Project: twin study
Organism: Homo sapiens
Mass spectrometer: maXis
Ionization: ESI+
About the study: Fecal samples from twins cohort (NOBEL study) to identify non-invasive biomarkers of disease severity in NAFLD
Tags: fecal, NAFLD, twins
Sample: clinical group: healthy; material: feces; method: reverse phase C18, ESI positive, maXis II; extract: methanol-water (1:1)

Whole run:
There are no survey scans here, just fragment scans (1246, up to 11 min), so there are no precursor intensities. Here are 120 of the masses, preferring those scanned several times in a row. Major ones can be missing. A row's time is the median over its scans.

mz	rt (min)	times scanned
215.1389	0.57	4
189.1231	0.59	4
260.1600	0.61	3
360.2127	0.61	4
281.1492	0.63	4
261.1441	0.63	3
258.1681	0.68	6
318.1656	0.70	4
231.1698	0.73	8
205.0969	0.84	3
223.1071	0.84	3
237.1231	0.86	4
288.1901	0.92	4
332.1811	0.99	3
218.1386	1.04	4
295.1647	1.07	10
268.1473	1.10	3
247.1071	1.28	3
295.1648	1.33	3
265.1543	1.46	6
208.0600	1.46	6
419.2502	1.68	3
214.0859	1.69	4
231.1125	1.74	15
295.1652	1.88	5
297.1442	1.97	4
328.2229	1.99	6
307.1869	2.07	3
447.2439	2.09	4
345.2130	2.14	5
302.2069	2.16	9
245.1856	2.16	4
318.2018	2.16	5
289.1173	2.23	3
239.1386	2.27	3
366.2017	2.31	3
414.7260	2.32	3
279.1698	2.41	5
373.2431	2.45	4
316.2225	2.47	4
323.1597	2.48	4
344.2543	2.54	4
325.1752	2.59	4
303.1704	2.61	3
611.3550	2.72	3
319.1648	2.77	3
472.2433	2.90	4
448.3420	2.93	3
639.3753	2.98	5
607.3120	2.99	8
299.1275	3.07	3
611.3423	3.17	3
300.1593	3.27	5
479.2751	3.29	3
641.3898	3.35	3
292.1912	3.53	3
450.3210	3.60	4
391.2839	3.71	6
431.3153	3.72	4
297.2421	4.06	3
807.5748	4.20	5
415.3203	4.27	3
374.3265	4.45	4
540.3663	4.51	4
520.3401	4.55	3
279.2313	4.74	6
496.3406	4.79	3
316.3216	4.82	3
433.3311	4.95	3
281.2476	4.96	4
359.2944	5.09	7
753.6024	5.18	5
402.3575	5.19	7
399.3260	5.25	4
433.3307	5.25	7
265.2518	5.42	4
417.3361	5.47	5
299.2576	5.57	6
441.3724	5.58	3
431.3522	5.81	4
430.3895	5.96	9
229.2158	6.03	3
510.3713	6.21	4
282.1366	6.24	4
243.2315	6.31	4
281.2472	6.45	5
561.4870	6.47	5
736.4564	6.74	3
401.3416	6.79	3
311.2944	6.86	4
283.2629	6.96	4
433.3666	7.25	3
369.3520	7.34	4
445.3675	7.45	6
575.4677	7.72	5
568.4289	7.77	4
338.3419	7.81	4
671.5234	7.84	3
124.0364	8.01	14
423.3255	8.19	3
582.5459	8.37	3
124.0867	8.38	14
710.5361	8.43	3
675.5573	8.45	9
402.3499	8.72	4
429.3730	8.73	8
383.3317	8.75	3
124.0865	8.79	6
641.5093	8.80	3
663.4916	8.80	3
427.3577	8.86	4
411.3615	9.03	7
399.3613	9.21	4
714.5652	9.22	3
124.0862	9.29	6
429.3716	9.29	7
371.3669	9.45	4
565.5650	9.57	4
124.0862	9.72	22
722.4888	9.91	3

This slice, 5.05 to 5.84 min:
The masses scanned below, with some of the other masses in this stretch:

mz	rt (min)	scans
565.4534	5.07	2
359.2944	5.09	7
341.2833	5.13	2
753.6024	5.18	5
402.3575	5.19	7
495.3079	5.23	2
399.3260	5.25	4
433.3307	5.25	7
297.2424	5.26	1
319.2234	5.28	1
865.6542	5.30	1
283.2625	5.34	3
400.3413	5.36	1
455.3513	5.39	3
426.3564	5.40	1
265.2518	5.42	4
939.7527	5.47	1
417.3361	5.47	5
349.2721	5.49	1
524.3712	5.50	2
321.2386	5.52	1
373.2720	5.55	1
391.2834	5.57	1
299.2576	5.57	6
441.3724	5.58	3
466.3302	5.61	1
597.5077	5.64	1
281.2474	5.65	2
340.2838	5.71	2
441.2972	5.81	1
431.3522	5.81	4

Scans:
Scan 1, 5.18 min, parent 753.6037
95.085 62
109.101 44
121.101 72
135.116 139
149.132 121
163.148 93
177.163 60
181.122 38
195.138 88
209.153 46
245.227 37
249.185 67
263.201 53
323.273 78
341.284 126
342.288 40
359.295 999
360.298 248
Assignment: The ion is C48H81O6+. Estimated probability 1.00. Class: Steroids and steroid derivatives.
Peaks:
95.085 = C7H11+
109.101 = C8H13+
121.101 = C9H13+
135.116 = C10H15+
149.132 = C11H17+
163.148 = C12H19+
177.163 = C13H21+
195.138 = C12H19O2+
209.153 = C13H21O2+
249.185 = C16H25O2+
263.201 = C17H27O2+
323.273 = C24H35+
341.284 = C24H37O+
359.295 = C24H39O2+

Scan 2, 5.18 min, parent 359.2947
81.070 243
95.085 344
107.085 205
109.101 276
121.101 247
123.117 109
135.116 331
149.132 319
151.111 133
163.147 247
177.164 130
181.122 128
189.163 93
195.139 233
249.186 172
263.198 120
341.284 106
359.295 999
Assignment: The ion is C24H39O2+. Estimated probability 1.00. Class: Steroids and steroid derivatives.
Peaks:
81.070 = C6H9+
95.085 = C7H11+
107.085 = C8H11+
109.101 = C8H13+
121.101 = C9H13+
123.117 = C9H15+
135.116 = C10H15+
149.132 = C11H17+
151.111 = C10H15O+
163.147 = C12H19+
177.164 = C13H21+
181.122 = C11H17O2+
189.163 = C14H21+
195.139 = C12H19O2+
263.198 = C17H27O2+
341.284 = C24H37O+
359.295 = C24H39O2+ precursor

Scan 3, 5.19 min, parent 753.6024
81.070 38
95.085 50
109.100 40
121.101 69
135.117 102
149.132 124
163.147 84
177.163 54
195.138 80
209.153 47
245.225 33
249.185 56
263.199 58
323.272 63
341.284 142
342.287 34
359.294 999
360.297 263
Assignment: The ion is C48H81O6+. Estimated probability 1.00. Class: Steroids and steroid derivatives.
Peaks:
95.085 = C7H11+
109.100 = C8H13+
121.101 = C9H13+
135.117 = C10H15+
149.132 = C11H17+
163.147 = C12H19+
177.163 = C13H21+
195.138 = C12H19O2+
209.153 = C13H21O2+
249.185 = C16H25O2+
263.199 = C17H27O2+
323.272 = C24H35+
341.284 = C24H37O+
359.294 = C24H39O2+

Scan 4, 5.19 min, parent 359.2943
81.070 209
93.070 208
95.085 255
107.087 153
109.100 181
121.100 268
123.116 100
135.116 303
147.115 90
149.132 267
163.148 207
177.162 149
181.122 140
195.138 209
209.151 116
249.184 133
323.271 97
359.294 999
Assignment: The ion is C24H39O2+. Estimated probability 1.00. Class: Steroids and steroid derivatives.
Peaks:
81.070 = C6H9+
93.070 = C7H9+
95.085 = C7H11+
121.100 = C9H13+
123.116 = C9H15+
135.116 = C10H15+
147.115 = C11H15+
149.132 = C11H17+
163.148 = C12H19+
177.162 = C13H21+
181.122 = C11H17O2+
195.138 = C12H19O2+
249.184 = C16H25O2+
323.271 = C24H35+
359.294 = C24H39O2+ precursor

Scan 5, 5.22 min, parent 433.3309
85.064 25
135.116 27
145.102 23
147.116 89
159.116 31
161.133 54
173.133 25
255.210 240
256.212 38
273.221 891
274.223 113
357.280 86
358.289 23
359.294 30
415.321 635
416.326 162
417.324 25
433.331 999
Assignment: The ion is C27H45O4+. Estimated probability 1.00.
Peaks:
147.116 = C11H15+
161.133 = C12H17+
255.210 = C19H27+
273.221 = C19H29O+
357.280 = C24H37O2+
415.321 = C27H43O3+
433.331 = C27H45O4+ precursor

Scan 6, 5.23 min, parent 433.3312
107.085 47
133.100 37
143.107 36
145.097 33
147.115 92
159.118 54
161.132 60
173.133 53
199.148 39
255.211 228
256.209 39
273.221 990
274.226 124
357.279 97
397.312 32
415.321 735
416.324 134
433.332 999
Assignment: The ion is C27H45O4+. Estimated probability 1.00.
Peaks:
107.085 = C8H11+
161.132 = C12H17+
255.211 = C19H27+
273.221 = C19H29O+
357.279 = C24H37O2+
415.321 = C27H43O3+
433.332 = C27H45O4+ precursor

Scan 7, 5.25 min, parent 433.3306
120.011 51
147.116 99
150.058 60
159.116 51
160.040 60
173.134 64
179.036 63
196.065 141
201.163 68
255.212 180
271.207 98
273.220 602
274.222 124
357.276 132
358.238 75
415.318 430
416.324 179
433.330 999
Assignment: C27H45O4+; most likely C27H44O4 as [M+H]+. No structure assigned. Estimated probability 0.93.
Peaks:
147.116 = C11H15+
159.116 = C12H15+
201.163 = C15H21+
255.212 = C19H27+
273.220 = C19H29O+
357.276 = C24H37O2+
415.318 = C27H43O3+
433.330 = C27H45O4+ precursor

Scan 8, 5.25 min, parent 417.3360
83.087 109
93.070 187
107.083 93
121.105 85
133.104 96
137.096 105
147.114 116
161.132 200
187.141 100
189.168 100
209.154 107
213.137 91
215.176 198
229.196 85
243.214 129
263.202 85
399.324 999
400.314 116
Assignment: The ion is C27H45O3+. Estimated probability 1.00. Class: Steroids and steroid derivatives.
Chance of each structure for C27H44O3 [M+H]+:
3-hydroxy-5-cholestenoic acid, CC(CCCC(C)C1CCC2C3CC=C4CC(O)CCC4(C)C3CCC12C)C(=O)O (7%)
7-keto-25-hydroxycholesterol, CC(CCCC(C)(C)O)C1CCC2C3C(=O)C=C4CC(O)CCC4(C)C3CCC12C (3%)
other (90%)
Peaks:
93.070 = C7H9+
137.096 = C9H13O+
161.132 = C12H17+
209.154 = C13H21O2+
399.324 = C27H43O2+

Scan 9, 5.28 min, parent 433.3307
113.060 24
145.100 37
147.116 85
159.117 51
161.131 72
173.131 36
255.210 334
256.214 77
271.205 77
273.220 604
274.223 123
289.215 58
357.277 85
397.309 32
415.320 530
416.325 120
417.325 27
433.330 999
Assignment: The ion is C27H45O4+. Estimated probability 1.00.
Peaks:
113.060 = C6H9O2+
145.100 = C11H13+
147.116 = C11H15+
159.117 = C12H15+
161.131 = C12H17+
173.131 = C13H17+
255.210 = C19H27+
271.205 = C19H27O+
273.220 = C19H29O+
289.215 = C19H29O2+
357.277 = C24H37O2+
397.309 = C27H41O2+
415.320 = C27H43O3+
433.330 = C27H45O4+ precursor

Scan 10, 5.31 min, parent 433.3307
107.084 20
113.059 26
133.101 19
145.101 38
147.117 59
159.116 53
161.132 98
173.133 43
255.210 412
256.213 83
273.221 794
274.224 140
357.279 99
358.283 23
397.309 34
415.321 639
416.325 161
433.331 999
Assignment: The ion is C27H45O4+. Estimated probability 1.00.
Peaks:
145.101 = C11H13+
147.117 = C11H15+
159.116 = C12H15+
161.132 = C12H17+
173.133 = C13H17+
255.210 = C19H27+
273.221 = C19H29O+
357.279 = C24H37O2+
397.309 = C27H41O2+
415.321 = C27H43O3+
433.331 = C27H45O4+ precursor

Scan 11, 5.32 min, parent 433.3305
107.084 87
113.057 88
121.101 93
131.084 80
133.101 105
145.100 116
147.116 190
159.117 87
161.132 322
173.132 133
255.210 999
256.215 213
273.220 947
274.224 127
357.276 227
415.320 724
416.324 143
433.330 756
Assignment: The ion is C27H45O4+. Estimated probability 1.00.
Peaks:
107.084 = C8H11+
121.101 = C9H13+
133.101 = C10H13+
145.100 = C11H13+
147.116 = C11H15+
159.117 = C12H15+
161.132 = C12H17+
173.132 = C13H17+
255.210 = C19H27+
273.220 = C19H29O+
357.276 = C24H37O2+
415.320 = C27H43O3+
433.330 = C27H45O4+ precursor

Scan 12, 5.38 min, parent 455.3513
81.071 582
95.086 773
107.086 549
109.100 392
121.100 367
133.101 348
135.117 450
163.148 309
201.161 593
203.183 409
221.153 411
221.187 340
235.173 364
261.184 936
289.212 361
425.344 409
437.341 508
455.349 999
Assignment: The ion is C30H47O3+. Estimated probability 1.00.
Peaks:
81.071 = C6H9+
95.086 = C7H11+
107.086 = C8H11+
109.100 = C8H13+
121.100 = C9H13+
133.101 = C10H13+
135.117 = C10H15+
163.148 = C12H19+
221.153 = C14H21O2+
261.184 = C17H25O2+
437.341 = C30H45O2+
455.349 = C30H47O3+ precursor

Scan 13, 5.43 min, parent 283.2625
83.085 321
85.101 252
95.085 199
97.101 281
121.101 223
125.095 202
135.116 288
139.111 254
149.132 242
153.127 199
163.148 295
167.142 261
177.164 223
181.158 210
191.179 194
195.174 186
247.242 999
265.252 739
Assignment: The ion is C18H35O2+. Estimated probability 1.00.
Peaks:
83.085 = C6H11+
85.101 = C6H13+
95.085 = C7H11+
97.101 = C7H13+
121.101 = C9H13+
125.095 = C8H13O+
135.116 = C10H15+
139.111 = C9H15O+
149.132 = C11H17+
153.127 = C10H17O+
167.142 = C11H19O+
181.158 = C12H21O+
195.174 = C13H23O+
247.242 = C18H31+
265.252 = C18H33O+

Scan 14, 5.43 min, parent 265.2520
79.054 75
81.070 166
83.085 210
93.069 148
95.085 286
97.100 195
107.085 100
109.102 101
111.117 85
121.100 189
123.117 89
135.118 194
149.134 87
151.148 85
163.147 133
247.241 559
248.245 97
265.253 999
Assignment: The ion is C18H33O+. Estimated probability 1.00. Class: Fatty Acyls.
Peaks:
79.054 = C6H7+
81.070 = C6H9+
83.085 = C6H11+
93.069 = C7H9+
95.085 = C7H11+
97.100 = C7H13+
107.085 = C8H11+
109.102 = C8H13+
111.117 = C8H15+
121.100 = C9H13+
123.117 = C9H15+
151.148 = C11H19+
163.147 = C12H19+
247.241 = C18H31+
265.253 = C18H33O+ precursor

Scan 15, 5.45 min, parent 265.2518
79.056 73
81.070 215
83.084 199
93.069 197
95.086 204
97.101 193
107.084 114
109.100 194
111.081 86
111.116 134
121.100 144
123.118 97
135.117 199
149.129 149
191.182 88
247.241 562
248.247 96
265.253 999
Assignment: The ion is C18H33O+. Estimated probability 1.00. Class: Fatty Acyls.
Peaks:
81.070 = C6H9+
93.069 = C7H9+
95.086 = C7H11+
97.101 = C7H13+
107.084 = C8H11+
109.100 = C8H13+
111.081 = C7H11O+
111.116 = C8H15+
121.100 = C9H13+
135.117 = C10H15+
247.241 = C18H31+
265.253 = C18H33O+ precursor

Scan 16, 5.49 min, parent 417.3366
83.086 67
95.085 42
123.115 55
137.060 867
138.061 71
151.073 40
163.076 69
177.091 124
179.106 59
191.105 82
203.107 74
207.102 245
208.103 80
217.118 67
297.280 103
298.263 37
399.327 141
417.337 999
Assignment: The ion is C27H45O3+. Estimated probability 0.99.
Peaks:
83.086 = C6H11+
95.085 = C7H11+
123.115 = C9H15+
137.060 = C8H9O2+
177.091 = C11H13O2+
179.106 = C11H15O2+
191.105 = C12H15O2+
203.107 = C13H15O2+
207.102 = C12H15O3+
297.280 = C19H37O2+
399.327 = C27H43O2+
417.337 = C27H45O3+ precursor

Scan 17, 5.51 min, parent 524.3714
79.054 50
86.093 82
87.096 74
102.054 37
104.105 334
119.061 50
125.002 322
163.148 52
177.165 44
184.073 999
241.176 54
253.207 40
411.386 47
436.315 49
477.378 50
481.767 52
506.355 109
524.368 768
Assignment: lysophosphatidylcholine; LPC 18:0; C26H54NO7P; [M+H]+.
Peaks:
79.054 = C6H7+
163.148 = C12H19+
184.073 = C5H15NO4P+
436.315 = C22H47NO5P+
506.355 = C26H53NO6P+
524.368 = C26H55NO7P+ precursor

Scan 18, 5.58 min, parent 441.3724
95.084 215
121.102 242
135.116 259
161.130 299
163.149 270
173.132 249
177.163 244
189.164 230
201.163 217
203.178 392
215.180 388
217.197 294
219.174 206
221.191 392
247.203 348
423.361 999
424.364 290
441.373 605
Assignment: The ion is C30H49O2+. Estimated probability 1.00.
Peaks:
95.084 = C7H11+
121.102 = C9H13+
135.116 = C10H15+
173.132 = C13H17+
177.163 = C13H21+
189.164 = C14H21+
201.163 = C15H21+
203.178 = C15H23+
215.180 = C16H23+
219.174 = C15H23O+
247.203 = C17H27O+
423.361 = C30H47O+
441.373 = C30H49O2+ precursor

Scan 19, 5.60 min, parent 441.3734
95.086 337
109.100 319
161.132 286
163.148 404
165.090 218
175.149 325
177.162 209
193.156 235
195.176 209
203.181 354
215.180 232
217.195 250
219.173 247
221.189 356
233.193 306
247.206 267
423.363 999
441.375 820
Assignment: The ion is C30H49O2+. Estimated probability 1.00. Class: Prenol lipids.
Peaks:
109.100 = C8H13+
161.132 = C12H17+
163.148 = C12H19+
165.090 = C10H13O2+
177.162 = C13H21+
215.180 = C16H23+
217.195 = C16H25+
219.173 = C15H23O+
221.189 = C15H25O+
247.206 = C17H27O+
423.363 = C30H47O+
441.375 = C30H49O2+ precursor

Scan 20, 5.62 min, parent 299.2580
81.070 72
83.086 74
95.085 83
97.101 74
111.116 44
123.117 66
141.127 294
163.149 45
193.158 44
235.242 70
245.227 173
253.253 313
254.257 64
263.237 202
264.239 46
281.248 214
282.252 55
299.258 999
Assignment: The ion is C18H35O3+. Estimated probability 1.00. Class: Fatty Acyls.
Peaks:
81.070 = C6H9+
83.086 = C6H11+
95.085 = C7H11+
97.101 = C7H13+
111.116 = C8H15+
123.117 = C9H15+
141.127 = C9H17O+
235.242 = C17H31+
245.227 = C18H29+
253.253 = C17H33O+
263.237 = C18H31O+
281.248 = C18H33O2+
299.258 = C18H35O3+ precursor

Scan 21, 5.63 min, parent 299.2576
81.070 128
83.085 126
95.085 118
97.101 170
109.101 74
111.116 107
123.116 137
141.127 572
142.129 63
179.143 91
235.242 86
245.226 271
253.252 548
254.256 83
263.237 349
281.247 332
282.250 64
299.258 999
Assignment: The ion is C18H35O3+. Estimated probability 1.00. Class: Fatty Acyls.
Peaks:
81.070 = C6H9+
83.085 = C6H11+
95.085 = C7H11+
97.101 = C7H13+
109.101 = C8H13+
111.116 = C8H15+
123.116 = C9H15+
141.127 = C9H17O+
235.242 = C17H31+
245.226 = C18H29+
253.252 = C17H33O+
263.237 = C18H31O+
281.247 = C18H33O2+
299.258 = C18H35O3+ precursor

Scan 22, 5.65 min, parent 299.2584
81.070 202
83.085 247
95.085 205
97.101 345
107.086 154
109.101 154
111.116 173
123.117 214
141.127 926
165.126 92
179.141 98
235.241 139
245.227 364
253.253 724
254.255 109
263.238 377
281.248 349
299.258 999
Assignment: The ion is C18H35O3+. Estimated probability 1.00. Class: Fatty Acyls.
Peaks:
81.070 = C6H9+
83.085 = C6H11+
95.085 = C7H11+
97.101 = C7H13+
107.086 = C8H11+
109.101 = C8H13+
111.116 = C8H15+
123.117 = C9H15+
141.127 = C9H17O+
235.241 = C17H31+
245.227 = C18H29+
253.253 = C17H33O+
263.238 = C18H31O+
281.248 = C18H33O2+
299.258 = C18H35O3+ precursor

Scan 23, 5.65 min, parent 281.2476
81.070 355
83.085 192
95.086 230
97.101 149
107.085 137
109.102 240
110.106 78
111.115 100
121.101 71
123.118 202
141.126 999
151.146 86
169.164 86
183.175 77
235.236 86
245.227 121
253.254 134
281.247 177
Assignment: The ion is C18H33O2+. Estimated probability 1.00.
Peaks:
81.070 = C6H9+
83.085 = C6H11+
95.086 = C7H11+
97.101 = C7H13+
107.085 = C8H11+
109.102 = C8H13+
121.101 = C9H13+
141.126 = C9H17O+
183.175 = C12H23O+
245.227 = C18H29+
281.247 = C18H33O2+ precursor

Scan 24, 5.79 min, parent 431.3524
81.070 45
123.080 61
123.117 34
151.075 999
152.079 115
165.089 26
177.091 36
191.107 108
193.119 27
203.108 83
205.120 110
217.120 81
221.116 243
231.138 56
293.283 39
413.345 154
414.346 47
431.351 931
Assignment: The ion is C28H47O3+. Estimated probability 1.00. Class: Prenol lipids.
Peaks:
81.070 = C6H9+
123.080 = C8H11O+
151.075 = C9H11O2+
191.107 = C12H15O2+
205.120 = C13H17O2+
217.120 = C14H17O2+
221.116 = C13H17O3+
231.138 = C15H19O2+
431.351 = C28H47O3+ precursor

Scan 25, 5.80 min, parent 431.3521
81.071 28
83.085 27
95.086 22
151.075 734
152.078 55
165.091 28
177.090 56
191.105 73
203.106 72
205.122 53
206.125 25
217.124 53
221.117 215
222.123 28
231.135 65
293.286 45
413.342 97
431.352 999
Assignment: The ion is C28H47O3+. Estimated probability 1.00. Class: Prenol lipids.
Peaks:
151.075 = C9H11O2+
177.090 = C11H13O2+
191.105 = C12H15O2+
203.106 = C13H15O2+
205.122 = C13H17O2+
221.117 = C13H17O3+
413.342 = C28H45O2+
431.352 = C28H47O3+ precursor

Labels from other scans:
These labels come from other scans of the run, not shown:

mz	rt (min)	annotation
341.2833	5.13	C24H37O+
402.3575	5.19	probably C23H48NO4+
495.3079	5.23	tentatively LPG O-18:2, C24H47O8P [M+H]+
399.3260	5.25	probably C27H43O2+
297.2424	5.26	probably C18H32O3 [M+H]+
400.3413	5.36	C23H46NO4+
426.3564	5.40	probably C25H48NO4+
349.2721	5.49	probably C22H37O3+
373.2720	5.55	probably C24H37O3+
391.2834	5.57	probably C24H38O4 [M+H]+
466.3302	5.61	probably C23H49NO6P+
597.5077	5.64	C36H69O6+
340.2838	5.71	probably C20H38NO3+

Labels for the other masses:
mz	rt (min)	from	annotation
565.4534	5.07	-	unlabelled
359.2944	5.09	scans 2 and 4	C24H39O2+
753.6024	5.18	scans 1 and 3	C48H81O6+
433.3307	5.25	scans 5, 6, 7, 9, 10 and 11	probably C27H44O4 [M+H]+
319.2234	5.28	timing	probably [M+Na]+ of the molecule that gives 297.2424 (C18H32O3)
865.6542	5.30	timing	probably [2M+H]+ of the molecule that gives 433.3307 (C27H44O4)
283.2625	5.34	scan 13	C18H35O2+
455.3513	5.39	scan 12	C30H47O3+
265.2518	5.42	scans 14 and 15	C18H33O+
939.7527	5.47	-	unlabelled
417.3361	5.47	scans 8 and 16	C27H45O3+
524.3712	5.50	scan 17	LPC 18:0, C26H54NO7P [M+H]+
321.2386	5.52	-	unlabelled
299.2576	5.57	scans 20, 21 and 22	C18H35O3+
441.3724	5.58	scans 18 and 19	C30H49O2+
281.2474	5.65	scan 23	C18H33O2+
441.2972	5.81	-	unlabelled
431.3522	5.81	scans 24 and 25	C28H47O3+

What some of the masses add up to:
- At 5.25 min, 2 masses probably come from one molecule, C27H44O4: 433.3307 [M+H]+ and 865.6542 [2M+H]+.
- At 5.26 min, 2 masses probably come from one molecule, C18H32O3: 297.2424 [M+H]+ and 319.2234 [M+Na]+.